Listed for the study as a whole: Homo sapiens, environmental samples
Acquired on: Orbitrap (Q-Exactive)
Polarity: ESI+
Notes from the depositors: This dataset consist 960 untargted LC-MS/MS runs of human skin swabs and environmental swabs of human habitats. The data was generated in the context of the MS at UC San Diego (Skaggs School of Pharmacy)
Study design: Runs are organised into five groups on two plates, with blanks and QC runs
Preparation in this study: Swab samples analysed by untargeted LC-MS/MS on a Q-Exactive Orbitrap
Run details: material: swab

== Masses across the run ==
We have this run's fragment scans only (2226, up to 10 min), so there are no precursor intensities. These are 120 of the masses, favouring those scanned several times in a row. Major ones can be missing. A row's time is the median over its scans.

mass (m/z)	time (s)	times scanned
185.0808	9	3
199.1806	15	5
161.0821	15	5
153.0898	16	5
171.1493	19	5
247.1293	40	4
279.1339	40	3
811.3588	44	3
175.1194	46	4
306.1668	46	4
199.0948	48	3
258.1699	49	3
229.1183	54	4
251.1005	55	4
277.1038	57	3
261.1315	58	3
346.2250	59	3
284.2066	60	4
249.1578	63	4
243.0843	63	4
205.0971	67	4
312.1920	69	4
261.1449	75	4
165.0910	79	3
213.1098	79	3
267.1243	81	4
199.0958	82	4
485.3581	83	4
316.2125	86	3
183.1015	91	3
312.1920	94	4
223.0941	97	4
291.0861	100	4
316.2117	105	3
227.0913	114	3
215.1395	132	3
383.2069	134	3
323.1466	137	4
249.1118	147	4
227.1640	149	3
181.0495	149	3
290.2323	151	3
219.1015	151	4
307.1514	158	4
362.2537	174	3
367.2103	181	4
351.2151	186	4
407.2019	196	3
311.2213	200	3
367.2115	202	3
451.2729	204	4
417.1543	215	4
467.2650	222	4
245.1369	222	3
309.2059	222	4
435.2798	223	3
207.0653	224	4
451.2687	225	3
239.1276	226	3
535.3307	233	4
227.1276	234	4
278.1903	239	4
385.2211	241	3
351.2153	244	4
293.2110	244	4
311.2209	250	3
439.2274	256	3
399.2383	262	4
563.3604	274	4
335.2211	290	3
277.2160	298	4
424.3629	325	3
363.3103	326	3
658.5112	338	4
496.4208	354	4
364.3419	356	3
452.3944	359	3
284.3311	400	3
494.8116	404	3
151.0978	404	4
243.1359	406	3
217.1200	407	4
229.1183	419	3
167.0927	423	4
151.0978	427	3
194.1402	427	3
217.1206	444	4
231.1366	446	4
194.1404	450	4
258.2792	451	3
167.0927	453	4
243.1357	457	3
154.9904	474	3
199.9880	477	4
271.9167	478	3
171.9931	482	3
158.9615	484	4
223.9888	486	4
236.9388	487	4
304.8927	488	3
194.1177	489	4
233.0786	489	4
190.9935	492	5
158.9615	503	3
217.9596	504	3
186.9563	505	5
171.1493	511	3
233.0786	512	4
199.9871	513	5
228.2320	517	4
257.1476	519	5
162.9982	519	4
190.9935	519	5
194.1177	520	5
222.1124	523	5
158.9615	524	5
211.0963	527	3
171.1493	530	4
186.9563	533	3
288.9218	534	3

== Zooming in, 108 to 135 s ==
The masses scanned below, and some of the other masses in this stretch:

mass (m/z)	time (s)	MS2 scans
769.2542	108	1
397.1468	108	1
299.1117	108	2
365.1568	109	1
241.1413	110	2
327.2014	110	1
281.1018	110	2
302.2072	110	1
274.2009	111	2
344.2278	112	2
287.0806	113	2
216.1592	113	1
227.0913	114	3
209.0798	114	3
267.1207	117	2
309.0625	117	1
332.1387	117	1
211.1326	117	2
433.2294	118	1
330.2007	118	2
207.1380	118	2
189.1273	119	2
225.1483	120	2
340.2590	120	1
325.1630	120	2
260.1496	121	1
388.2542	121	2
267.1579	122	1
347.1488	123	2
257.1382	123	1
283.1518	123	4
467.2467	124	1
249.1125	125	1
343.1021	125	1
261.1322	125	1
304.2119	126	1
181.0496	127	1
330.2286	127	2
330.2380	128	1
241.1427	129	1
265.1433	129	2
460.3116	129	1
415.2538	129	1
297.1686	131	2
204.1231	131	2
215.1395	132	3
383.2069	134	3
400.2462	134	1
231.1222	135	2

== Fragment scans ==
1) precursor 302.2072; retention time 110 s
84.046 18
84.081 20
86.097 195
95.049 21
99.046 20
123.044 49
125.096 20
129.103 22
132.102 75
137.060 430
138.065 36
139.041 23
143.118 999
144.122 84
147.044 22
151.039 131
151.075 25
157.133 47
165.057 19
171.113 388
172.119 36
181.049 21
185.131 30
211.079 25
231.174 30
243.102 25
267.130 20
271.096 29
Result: Ion C14H28N3O4+, likely [M+H]+ of C14H27N3O4; structure open. (p = 0.94).
Peak assignments: 171.113 = C8H15N2O2+; 157.133 = C8H17N2O+; 151.039 = C8H7O3+; 143.118 = C7H15N2O+; 137.060 = C8H9O2+; 132.102 = C6H14NO2+; 123.044 = C7H7O2+; 86.097 = C5H12N+

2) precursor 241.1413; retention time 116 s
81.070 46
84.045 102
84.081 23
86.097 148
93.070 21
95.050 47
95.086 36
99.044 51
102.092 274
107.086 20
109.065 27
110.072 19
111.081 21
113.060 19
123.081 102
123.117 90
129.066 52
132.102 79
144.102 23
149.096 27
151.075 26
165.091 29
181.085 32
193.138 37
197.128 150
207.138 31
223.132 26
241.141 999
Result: Precursor loses CH4S to 193.138. By mass alone: 110.072 C5H8N3+, 102.092 C5H12NO+, 86.097 C5H12N+, 84.081 C5H10N+.

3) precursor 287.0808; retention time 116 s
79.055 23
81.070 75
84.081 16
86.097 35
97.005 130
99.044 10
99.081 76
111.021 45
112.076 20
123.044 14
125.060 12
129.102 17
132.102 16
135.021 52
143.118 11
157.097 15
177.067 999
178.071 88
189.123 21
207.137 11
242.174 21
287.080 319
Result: Tentatively CCC1(COP(C)(=O)OC)COP(C)(=O)OC1 or a related isomer (C9H20O6P2, [M+H]+). (p = 0.51).
Ranked candidates for C9H20O6P2 [M+H]+: CCC1(COP(C)(=O)OC)COP(C)(=O)OC1: 0.38; COP1(=O)OC(C)(P(=O)(OC)OC)CC1(C)C: 0.06; something else: 0.56
Peak assignments: 287.080 = C9H21O6P2+ precursor; 177.067 = C7H14O3P+; 135.021 = C4H8O3P+; 111.021 = C2H8O3P+; 99.081 = C6H11O+; 97.005 = CH6O3P+; 81.070 = C6H9+

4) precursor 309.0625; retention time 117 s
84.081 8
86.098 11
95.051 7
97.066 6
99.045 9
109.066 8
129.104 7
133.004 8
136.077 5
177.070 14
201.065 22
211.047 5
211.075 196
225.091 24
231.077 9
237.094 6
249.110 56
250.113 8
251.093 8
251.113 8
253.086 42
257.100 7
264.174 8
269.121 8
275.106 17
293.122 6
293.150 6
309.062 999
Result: Elutes with scan 3, and together they fit one molecule, C9H20O6P2, as [M+H]+ there and [M+Na]+ here. That would make the ion C9H20NaO6P2+.

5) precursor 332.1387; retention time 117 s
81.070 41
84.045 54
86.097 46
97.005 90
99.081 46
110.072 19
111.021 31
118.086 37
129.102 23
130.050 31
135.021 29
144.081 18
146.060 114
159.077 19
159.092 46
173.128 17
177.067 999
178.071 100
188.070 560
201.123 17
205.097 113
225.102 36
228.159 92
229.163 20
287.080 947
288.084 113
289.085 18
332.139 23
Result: Precursor loses C2H7N to 287.080. By mass alone: 84.045 C4H6NO+.

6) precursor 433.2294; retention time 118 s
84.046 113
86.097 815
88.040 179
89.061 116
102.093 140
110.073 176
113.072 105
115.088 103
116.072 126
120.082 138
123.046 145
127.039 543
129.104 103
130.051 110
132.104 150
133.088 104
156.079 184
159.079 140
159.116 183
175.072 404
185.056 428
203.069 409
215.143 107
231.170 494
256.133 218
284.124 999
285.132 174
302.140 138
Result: Ion C18H33N4O8+, likely [M+H]+ of C18H32N4O8; structure open. (p = 0.94).
Peak assignments: 302.140 = C17H20NO4+; 285.132 = C12H19N3O5+•; 284.124 = C12H18N3O5+; 256.133 = C16H18NO2+; 231.170 = C11H23N2O3+; 215.143 = C15H19O+; 203.069 = C10H9N3O2+•; 185.056 = C7H9N2O4+; 175.072 = C6H11N2O4+; 159.079 = C9H9N3+•; 127.039 = C6H7O3+; 88.040 = C3H6NO2+; 86.097 = C5H12N+

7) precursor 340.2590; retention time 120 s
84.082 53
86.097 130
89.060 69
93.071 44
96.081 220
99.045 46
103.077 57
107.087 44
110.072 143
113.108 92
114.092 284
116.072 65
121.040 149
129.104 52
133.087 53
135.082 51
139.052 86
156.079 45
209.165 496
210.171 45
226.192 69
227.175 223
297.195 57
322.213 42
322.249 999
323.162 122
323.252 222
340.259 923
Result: Ion C18H34N3O3+, likely [M+H]+ of C18H33N3O3; structure open. (p = 0.86).
Ranked candidates: O=C1CCCCCNC(=O)CCCCCNC(=O)CCCCCN1 as [M+H]+: 0.52; 6-[6-(6-aminohexanoylamino)hexanoylamino]hexanoic acid, NCCCCCC(=O)NCCCCCC(=O)NCCCCCC(=O)O as [M+H-H2O]+: 0.04; something else: 0.44
Peak assignments: 340.259 = C18H34N3O3+ precursor; 322.249 = C18H32N3O2+ (H2O lost); 227.175 = C12H23N2O2+; 226.192 = C12H24N3O+; 209.165 = C12H21N2O+; 121.040 = C6H5N2O+; 114.092 = C6H12NO+; 113.108 = C6H13N2+; 110.072 = C5H8N3+; 96.081 = C6H10N+; 86.097 = C5H12N+

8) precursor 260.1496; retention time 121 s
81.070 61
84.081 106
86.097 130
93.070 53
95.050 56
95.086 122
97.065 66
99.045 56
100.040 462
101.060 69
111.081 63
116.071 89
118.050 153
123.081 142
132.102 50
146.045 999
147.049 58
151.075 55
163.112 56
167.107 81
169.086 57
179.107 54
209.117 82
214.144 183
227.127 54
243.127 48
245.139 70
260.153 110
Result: Ion C12H22NO5+, likely [M+H]+ of C12H21NO5; structure open. (p = 0.94).
Peak assignments: 214.144 = C11H20NO3+ (CH2O2 lost); 179.107 = C11H15O2+; 169.086 = C9H13O3+ (C3H9NO2 lost); 167.107 = C10H15O2+ (C2H7NO3 lost); 163.112 = C11H15O+; 151.075 = C9H11O2+; 146.045 = C5H8NO4+; 132.102 = C6H14NO2+; 123.081 = C8H11O+; 118.050 = C4H8NO3+; 116.071 = C5H10NO2+; 111.081 = C7H11O+; 101.060 = C5H9O2+; 100.040 = C4H6NO2+; 99.045 = C5H7O2+; 97.065 = C6H9O+; 95.086 = C7H11+; 95.050 = C6H7O+; 93.070 = C7H9+; 86.097 = C5H12N+; 84.081 = C5H10N+; 81.070 = C6H9+

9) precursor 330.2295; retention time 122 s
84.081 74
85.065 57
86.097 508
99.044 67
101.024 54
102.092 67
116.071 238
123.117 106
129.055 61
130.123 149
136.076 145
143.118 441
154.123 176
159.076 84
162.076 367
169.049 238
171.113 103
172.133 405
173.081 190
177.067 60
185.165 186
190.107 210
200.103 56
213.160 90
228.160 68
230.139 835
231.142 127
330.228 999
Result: By mass alone: 143.118 C7H15N2O+, 130.123 C7H16NO+, 129.055 C6H9O3+, 123.117 C9H15+, 116.071 C5H10NO2+, 102.092 C5H12NO+, 101.024 C4H5O3+, 99.044 C5H7O2+, 86.097 C5H12N+, 85.065 C5H9O+, 84.081 C5H10N+.

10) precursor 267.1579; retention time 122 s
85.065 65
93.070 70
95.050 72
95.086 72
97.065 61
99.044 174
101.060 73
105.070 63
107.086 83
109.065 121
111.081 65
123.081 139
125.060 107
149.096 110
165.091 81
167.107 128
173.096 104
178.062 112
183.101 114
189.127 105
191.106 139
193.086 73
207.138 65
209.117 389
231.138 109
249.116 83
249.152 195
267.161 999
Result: Ion C15H23O4+, likely [M+H]+ of C15H22O4; structure open. (p = 0.79).
Peak assignments: 267.161 = C15H23O4+ precursor; 231.138 = C15H19O2+ (2 H2O lost); 209.117 = C12H17O3+ (C3H6O lost); 207.138 = C13H19O2+ (C2H4O2 lost); 193.086 = C11H13O3+ (C4H10O lost); 191.106 = C12H15O2+ (C3H8O2 lost); 189.127 = C13H17O+ (C2H6O3 lost); 183.101 = C10H15O3+ (C5H8O lost); 178.062 = C10H10O3+•; 173.096 = C12H13O+; 167.107 = C10H15O2+; 165.091 = C10H13O2+; 149.096 = C10H13O+; 125.060 = C7H9O2+; 123.081 = C8H11O+; 111.081 = C7H11O+; 109.065 = C7H9O+; 107.086 = C8H11+; 105.070 = C8H9+; 101.060 = C5H9O2+; 99.044 = C5H7O2+; 97.065 = C6H9O+; 95.086 = C7H11+; 95.050 = C6H7O+; 93.070 = C7H9+; 85.065 = C5H9O+

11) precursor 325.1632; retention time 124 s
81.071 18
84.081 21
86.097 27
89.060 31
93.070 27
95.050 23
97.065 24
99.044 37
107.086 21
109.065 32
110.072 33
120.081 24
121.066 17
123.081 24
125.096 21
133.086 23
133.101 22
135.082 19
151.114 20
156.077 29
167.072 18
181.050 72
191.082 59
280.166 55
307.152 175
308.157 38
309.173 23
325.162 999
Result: Precursor loses H2O to 307.152. By mass alone: 156.077 C6H10N3O2+, 133.101 C10H13+, 133.086 C6H13O3+, 125.096 C8H13O+, 123.081 C8H11O+, 120.081 C8H10N+, 109.065 C7H9O+, 107.086 C8H11+, 99.044 C5H7O2+, 97.065 C6H9O+, 95.050 C6H7O+, 93.070 C7H9+, 89.060 C4H9O2+, 86.097 C5H12N+, 84.081 C5H10N+.

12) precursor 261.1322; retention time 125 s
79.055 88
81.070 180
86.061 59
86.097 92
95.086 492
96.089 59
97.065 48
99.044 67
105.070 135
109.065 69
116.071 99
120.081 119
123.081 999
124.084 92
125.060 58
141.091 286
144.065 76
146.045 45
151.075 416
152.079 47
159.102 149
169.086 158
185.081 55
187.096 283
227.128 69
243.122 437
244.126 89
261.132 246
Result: Best formula C12H20O6 as [M+H]+; not identified further.
Peak assignments: 261.132 = C12H21O6+ precursor; 243.122 = C12H19O5+ (H2O lost); 187.096 = C9H15O4+ (C3H6O2 lost); 185.081 = C9H13O4+ (C3H8O2 lost); 169.086 = C9H13O3+ (C3H8O3 lost); 159.102 = C8H15O3+; 151.075 = C9H11O2+; 141.091 = C8H13O2+; 125.060 = C7H9O2+; 123.081 = C8H11O+; 109.065 = C7H9O+; 105.070 = C8H9+; 99.044 = C5H7O2+; 97.065 = C6H9O+; 95.086 = C7H11+; 81.070 = C6H9+; 79.055 = C6H7+

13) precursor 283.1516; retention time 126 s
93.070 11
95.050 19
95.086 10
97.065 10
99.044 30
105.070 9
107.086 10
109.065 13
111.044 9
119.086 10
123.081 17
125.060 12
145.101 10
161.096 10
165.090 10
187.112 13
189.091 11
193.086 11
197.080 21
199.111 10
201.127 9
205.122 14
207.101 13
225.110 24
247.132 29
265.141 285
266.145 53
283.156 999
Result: Ranked ion formulas (unconfirmed): C13H24NaO5+ 0.18. Precursor loses H2O to 265.141. By mass alone: 99.044 C5H7O2+.

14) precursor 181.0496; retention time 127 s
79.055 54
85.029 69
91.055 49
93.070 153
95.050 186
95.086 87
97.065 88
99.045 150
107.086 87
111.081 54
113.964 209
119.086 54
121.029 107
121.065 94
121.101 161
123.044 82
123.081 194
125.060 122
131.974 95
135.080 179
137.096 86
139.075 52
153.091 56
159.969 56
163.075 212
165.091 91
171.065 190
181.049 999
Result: Precursor loses C2H4O2 to 121.029, C3H2O3 to 95.050. By mass alone: 125.060 C7H9O2+, 123.044 C7H7O2+, 121.065 C8H9O+, 99.045 C5H7O2+, 95.050 C6H7O+, 93.070 C7H9+, 91.055 C7H7+, 85.029 C4H5O2+, 79.055 C6H7+.

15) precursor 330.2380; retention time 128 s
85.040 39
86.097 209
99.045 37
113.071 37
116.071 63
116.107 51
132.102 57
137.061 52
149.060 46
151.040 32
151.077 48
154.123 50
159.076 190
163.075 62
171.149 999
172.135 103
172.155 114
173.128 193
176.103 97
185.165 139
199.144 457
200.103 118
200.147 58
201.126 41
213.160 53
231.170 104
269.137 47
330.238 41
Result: Ion C16H32N3O4+, likely [M+H]+ of C16H31N3O4; structure open. (p = 0.92).
Peak assignments: 330.238 = C16H32N3O4+ precursor; 231.170 = C11H23N2O3+ (C5H9NO lost); 213.160 = C11H21N2O2+; 200.103 = C8H14N3O3+; 199.144 = C10H19N2O2+; 185.165 = C10H21N2O+; 176.103 = C6H14N3O3+; 173.128 = C8H17N2O2+; 171.149 = C9H19N2O+; 163.075 = C10H11O2+; 159.076 = C6H11N2O3+; 154.123 = C9H16NO+; 149.060 = C9H9O2+; 132.102 = C6H14NO2+; 116.107 = C6H14NO+; 116.071 = C5H10NO2+; 86.097 = C5H12N+

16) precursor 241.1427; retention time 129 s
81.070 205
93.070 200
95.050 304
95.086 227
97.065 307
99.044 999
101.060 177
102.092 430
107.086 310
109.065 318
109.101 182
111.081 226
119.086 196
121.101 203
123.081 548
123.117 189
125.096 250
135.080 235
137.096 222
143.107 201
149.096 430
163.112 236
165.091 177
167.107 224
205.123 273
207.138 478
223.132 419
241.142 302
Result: Precursor loses H2O to 223.132, 2 H2O to 205.123, C5H8O4 to 109.101, C6H10O4 to 95.086. By mass alone: 143.107 C8H15O2+, 135.080 C9H11O+, 125.096 C8H13O+, 123.117 C9H15+, 123.081 C8H11O+, 121.101 C9H13+, 119.086 C9H11+, 111.081 C7H11O+, 109.101 C8H13+, 109.065 C7H9O+, 107.086 C8H11+, 102.092 C5H12NO+, 101.060 C5H9O2+, 99.044 C5H7O2+, 97.065 C6H9O+, 95.086 C7H11+, 95.050 C6H7O+, 93.070 C7H9+, 81.070 C6H9+.

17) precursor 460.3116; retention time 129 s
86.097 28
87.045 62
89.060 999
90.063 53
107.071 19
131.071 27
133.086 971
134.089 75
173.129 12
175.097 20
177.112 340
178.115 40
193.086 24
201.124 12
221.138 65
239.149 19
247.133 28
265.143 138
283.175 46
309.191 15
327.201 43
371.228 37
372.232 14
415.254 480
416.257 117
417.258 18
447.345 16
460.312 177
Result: [M+NH4]+ of C20H42O10; best candidate, uncertain: PEG-10EO, CCOCCOCCOCCOCCOCCOCCOCCOCCOCCO. (p = 0.54).
Ranked candidates for C20H42O10 [M+NH4]+: PEG-10EO, CCOCCOCCOCCOCCOCCOCCOCCOCCOCCO: 0.54; something else: 0.46
Peak assignments: 460.312 = C20H46NO10+ precursor; 415.254 = C18H39O10+ (C2H7N lost); 327.201 = C14H31O8+; 283.175 = C12H27O7+; 221.138 = C10H21O5+; 177.112 = C8H17O4+; 133.086 = C6H13O3+; 89.060 = C4H9O2+; 87.045 = C4H7O2+

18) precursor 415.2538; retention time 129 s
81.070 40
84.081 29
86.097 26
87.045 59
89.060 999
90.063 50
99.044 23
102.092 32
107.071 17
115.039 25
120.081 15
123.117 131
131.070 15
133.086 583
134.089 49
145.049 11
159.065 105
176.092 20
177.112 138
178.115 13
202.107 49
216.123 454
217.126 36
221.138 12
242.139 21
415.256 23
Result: [M+H]+ of C18H38O10, probably Nonaethylene glycol, OCCOCCOCCOCCOCCOCCOCCOCCOCCO. (p = 0.86).
Ranked candidates for C18H38O10 [M+H]+: Nonaethylene glycol, OCCOCCOCCOCCOCCOCCOCCOCCOCCO: 0.86; something else: 0.14
Peak assignments: 415.256 = C18H39O10+ precursor; 177.112 = C8H17O4+ (*CCOCCOCCOCCO); 159.065 = C7H11O4+; 133.086 = C6H13O3+ (*CCOCCOCCO); 123.117 = C9H15+; 89.060 = C4H9O2+ (*CCOCCO); 87.045 = C4H7O2+

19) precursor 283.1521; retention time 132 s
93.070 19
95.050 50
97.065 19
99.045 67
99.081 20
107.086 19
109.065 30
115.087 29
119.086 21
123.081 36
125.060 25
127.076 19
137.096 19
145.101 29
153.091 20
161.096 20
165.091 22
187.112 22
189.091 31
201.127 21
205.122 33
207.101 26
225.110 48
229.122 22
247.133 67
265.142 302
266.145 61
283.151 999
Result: Ion C13H24NaO5+, likely [M+Na]+ of C13H24O5; structure open. A better scan would help confirm this. (p = 0.74).
Peak assignments: 283.151 = C13H24NaO5+ precursor; 265.142 = C13H22NaO4+ (H2O lost); 225.110 = C10H18NaO4+ (C3H6O lost); 205.122 = C13H17O2+; 187.112 = C13H15O+; 165.091 = C10H13O2+; 161.096 = C11H13O+; 153.091 = C9H13O2+; 145.101 = C11H13+; 137.096 = C9H13O+; 127.076 = C7H11O2+; 125.060 = C7H9O2+; 123.081 = C8H11O+; 119.086 = C9H11+; 109.065 = C7H9O+; 107.086 = C8H11+; 99.081 = C6H11O+; 99.045 = C5H7O2+; 97.065 = C6H9O+; 95.050 = C6H7O+; 93.070 = C7H9+

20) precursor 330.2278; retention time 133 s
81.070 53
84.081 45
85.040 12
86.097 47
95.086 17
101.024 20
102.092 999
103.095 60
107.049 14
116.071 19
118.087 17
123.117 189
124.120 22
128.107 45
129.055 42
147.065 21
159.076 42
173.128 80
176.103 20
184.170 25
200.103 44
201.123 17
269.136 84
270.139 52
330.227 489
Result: Ion C17H32NO5+, likely [M+H]+ of C17H31NO5; structure open. (p = 0.89).
Ranked candidates for C17H31NO5 [M+H]+: CCOC(=O)CCC(=O)OC1CC(C)(C)N(CCO)C(C)(C)C1 (in silico): 0.20; CCOC(=O)CCC(=O)OC(C)N1C(C)(C)CC(O)CC1(C)C: 0.03; something else: 0.77
Peak assignments: 330.227 = C17H32NO5+ precursor; 129.055 = C6H9O3+; 128.107 = C7H14NO+; 123.117 = C9H15+; 102.092 = C5H12NO+; 86.097 = C5H12N+; 84.081 = C5H10N+; 81.070 = C6H9+

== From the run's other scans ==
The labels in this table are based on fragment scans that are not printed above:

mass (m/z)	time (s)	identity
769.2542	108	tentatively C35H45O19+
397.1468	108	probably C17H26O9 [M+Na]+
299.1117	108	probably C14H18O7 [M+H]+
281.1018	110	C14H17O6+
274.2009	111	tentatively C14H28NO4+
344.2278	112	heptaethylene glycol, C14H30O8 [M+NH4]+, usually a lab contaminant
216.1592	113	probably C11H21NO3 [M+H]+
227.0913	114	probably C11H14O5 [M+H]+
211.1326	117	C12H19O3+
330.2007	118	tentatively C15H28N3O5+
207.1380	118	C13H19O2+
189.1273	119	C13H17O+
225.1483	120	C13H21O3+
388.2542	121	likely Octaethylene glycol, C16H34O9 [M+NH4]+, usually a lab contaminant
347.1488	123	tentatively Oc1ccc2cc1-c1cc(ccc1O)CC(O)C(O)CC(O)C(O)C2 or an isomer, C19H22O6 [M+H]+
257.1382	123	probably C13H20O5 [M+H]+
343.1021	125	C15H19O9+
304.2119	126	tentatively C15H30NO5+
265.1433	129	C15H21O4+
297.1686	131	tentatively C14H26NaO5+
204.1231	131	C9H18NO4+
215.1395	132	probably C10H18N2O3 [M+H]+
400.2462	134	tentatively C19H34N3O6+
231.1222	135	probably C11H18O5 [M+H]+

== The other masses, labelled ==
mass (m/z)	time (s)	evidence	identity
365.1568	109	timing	probably [M+K]+ of the molecule that gives 344.2278 (heptaethylene glycol), usually a lab contaminant
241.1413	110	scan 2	unknown
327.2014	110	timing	probably [M+H]+ of the molecule that gives 344.2278 (heptaethylene glycol), usually a lab contaminant
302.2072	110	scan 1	probably C14H27N3O4 [M+H]+
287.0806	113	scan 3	tentatively CCC1(COP(C)(=O)OC)COP(C)(=O)OC1 or an isomer, C9H20O6P2 [M+H]+, usually a lab contaminant
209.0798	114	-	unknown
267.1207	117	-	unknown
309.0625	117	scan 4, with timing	probably [M+Na]+ of the molecule that gives 287.0806 (tentatively CCC1(COP(C)(=O)OC)COP(C)(=O)OC1 or an isomer), usually a lab contaminant
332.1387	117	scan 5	unknown
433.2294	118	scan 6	probably C18H32N4O8 [M+H]+
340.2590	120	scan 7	probably C18H33N3O3 [M+H]+
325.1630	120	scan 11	unknown
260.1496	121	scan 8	probably C12H21NO5 [M+H]+
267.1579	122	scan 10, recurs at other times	probably C15H22O4 [M+H]+ (perhaps background, or a peak's tail)
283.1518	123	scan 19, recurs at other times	probably C13H24O5 [M+Na]+ (perhaps background, or a peak's tail)
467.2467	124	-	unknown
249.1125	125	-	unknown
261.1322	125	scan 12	probably C12H20O6 [M+H]+
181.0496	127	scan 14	unknown
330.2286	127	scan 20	probably C17H31NO5 [M+H]+
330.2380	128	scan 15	probably C16H31N3O4 [M+H]+
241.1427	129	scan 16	unknown
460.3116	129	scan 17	tentatively PEG-10EO, C20H42O10 [M+NH4]+, usually a lab contaminant
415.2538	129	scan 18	likely Nonaethylene glycol, C18H38O10 [M+H]+, usually a lab contaminant
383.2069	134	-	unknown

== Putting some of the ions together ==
- At 112 s, 3 masses probably come from one molecule, heptaethylene glycol (C14H30O8), usually a lab contaminant: 344.2278 [M+NH4]+, 327.2014 [M+H]+ and 365.1568 [M+K]+.
- At 113 s, 2 masses probably come from one molecule, tentatively CCC1(COP(C)(=O)OC)COP(C)(=O)OC1 or an isomer (C9H20O6P2), usually a lab contaminant: 287.0806 [M+H]+ and 309.0625 [M+Na]+.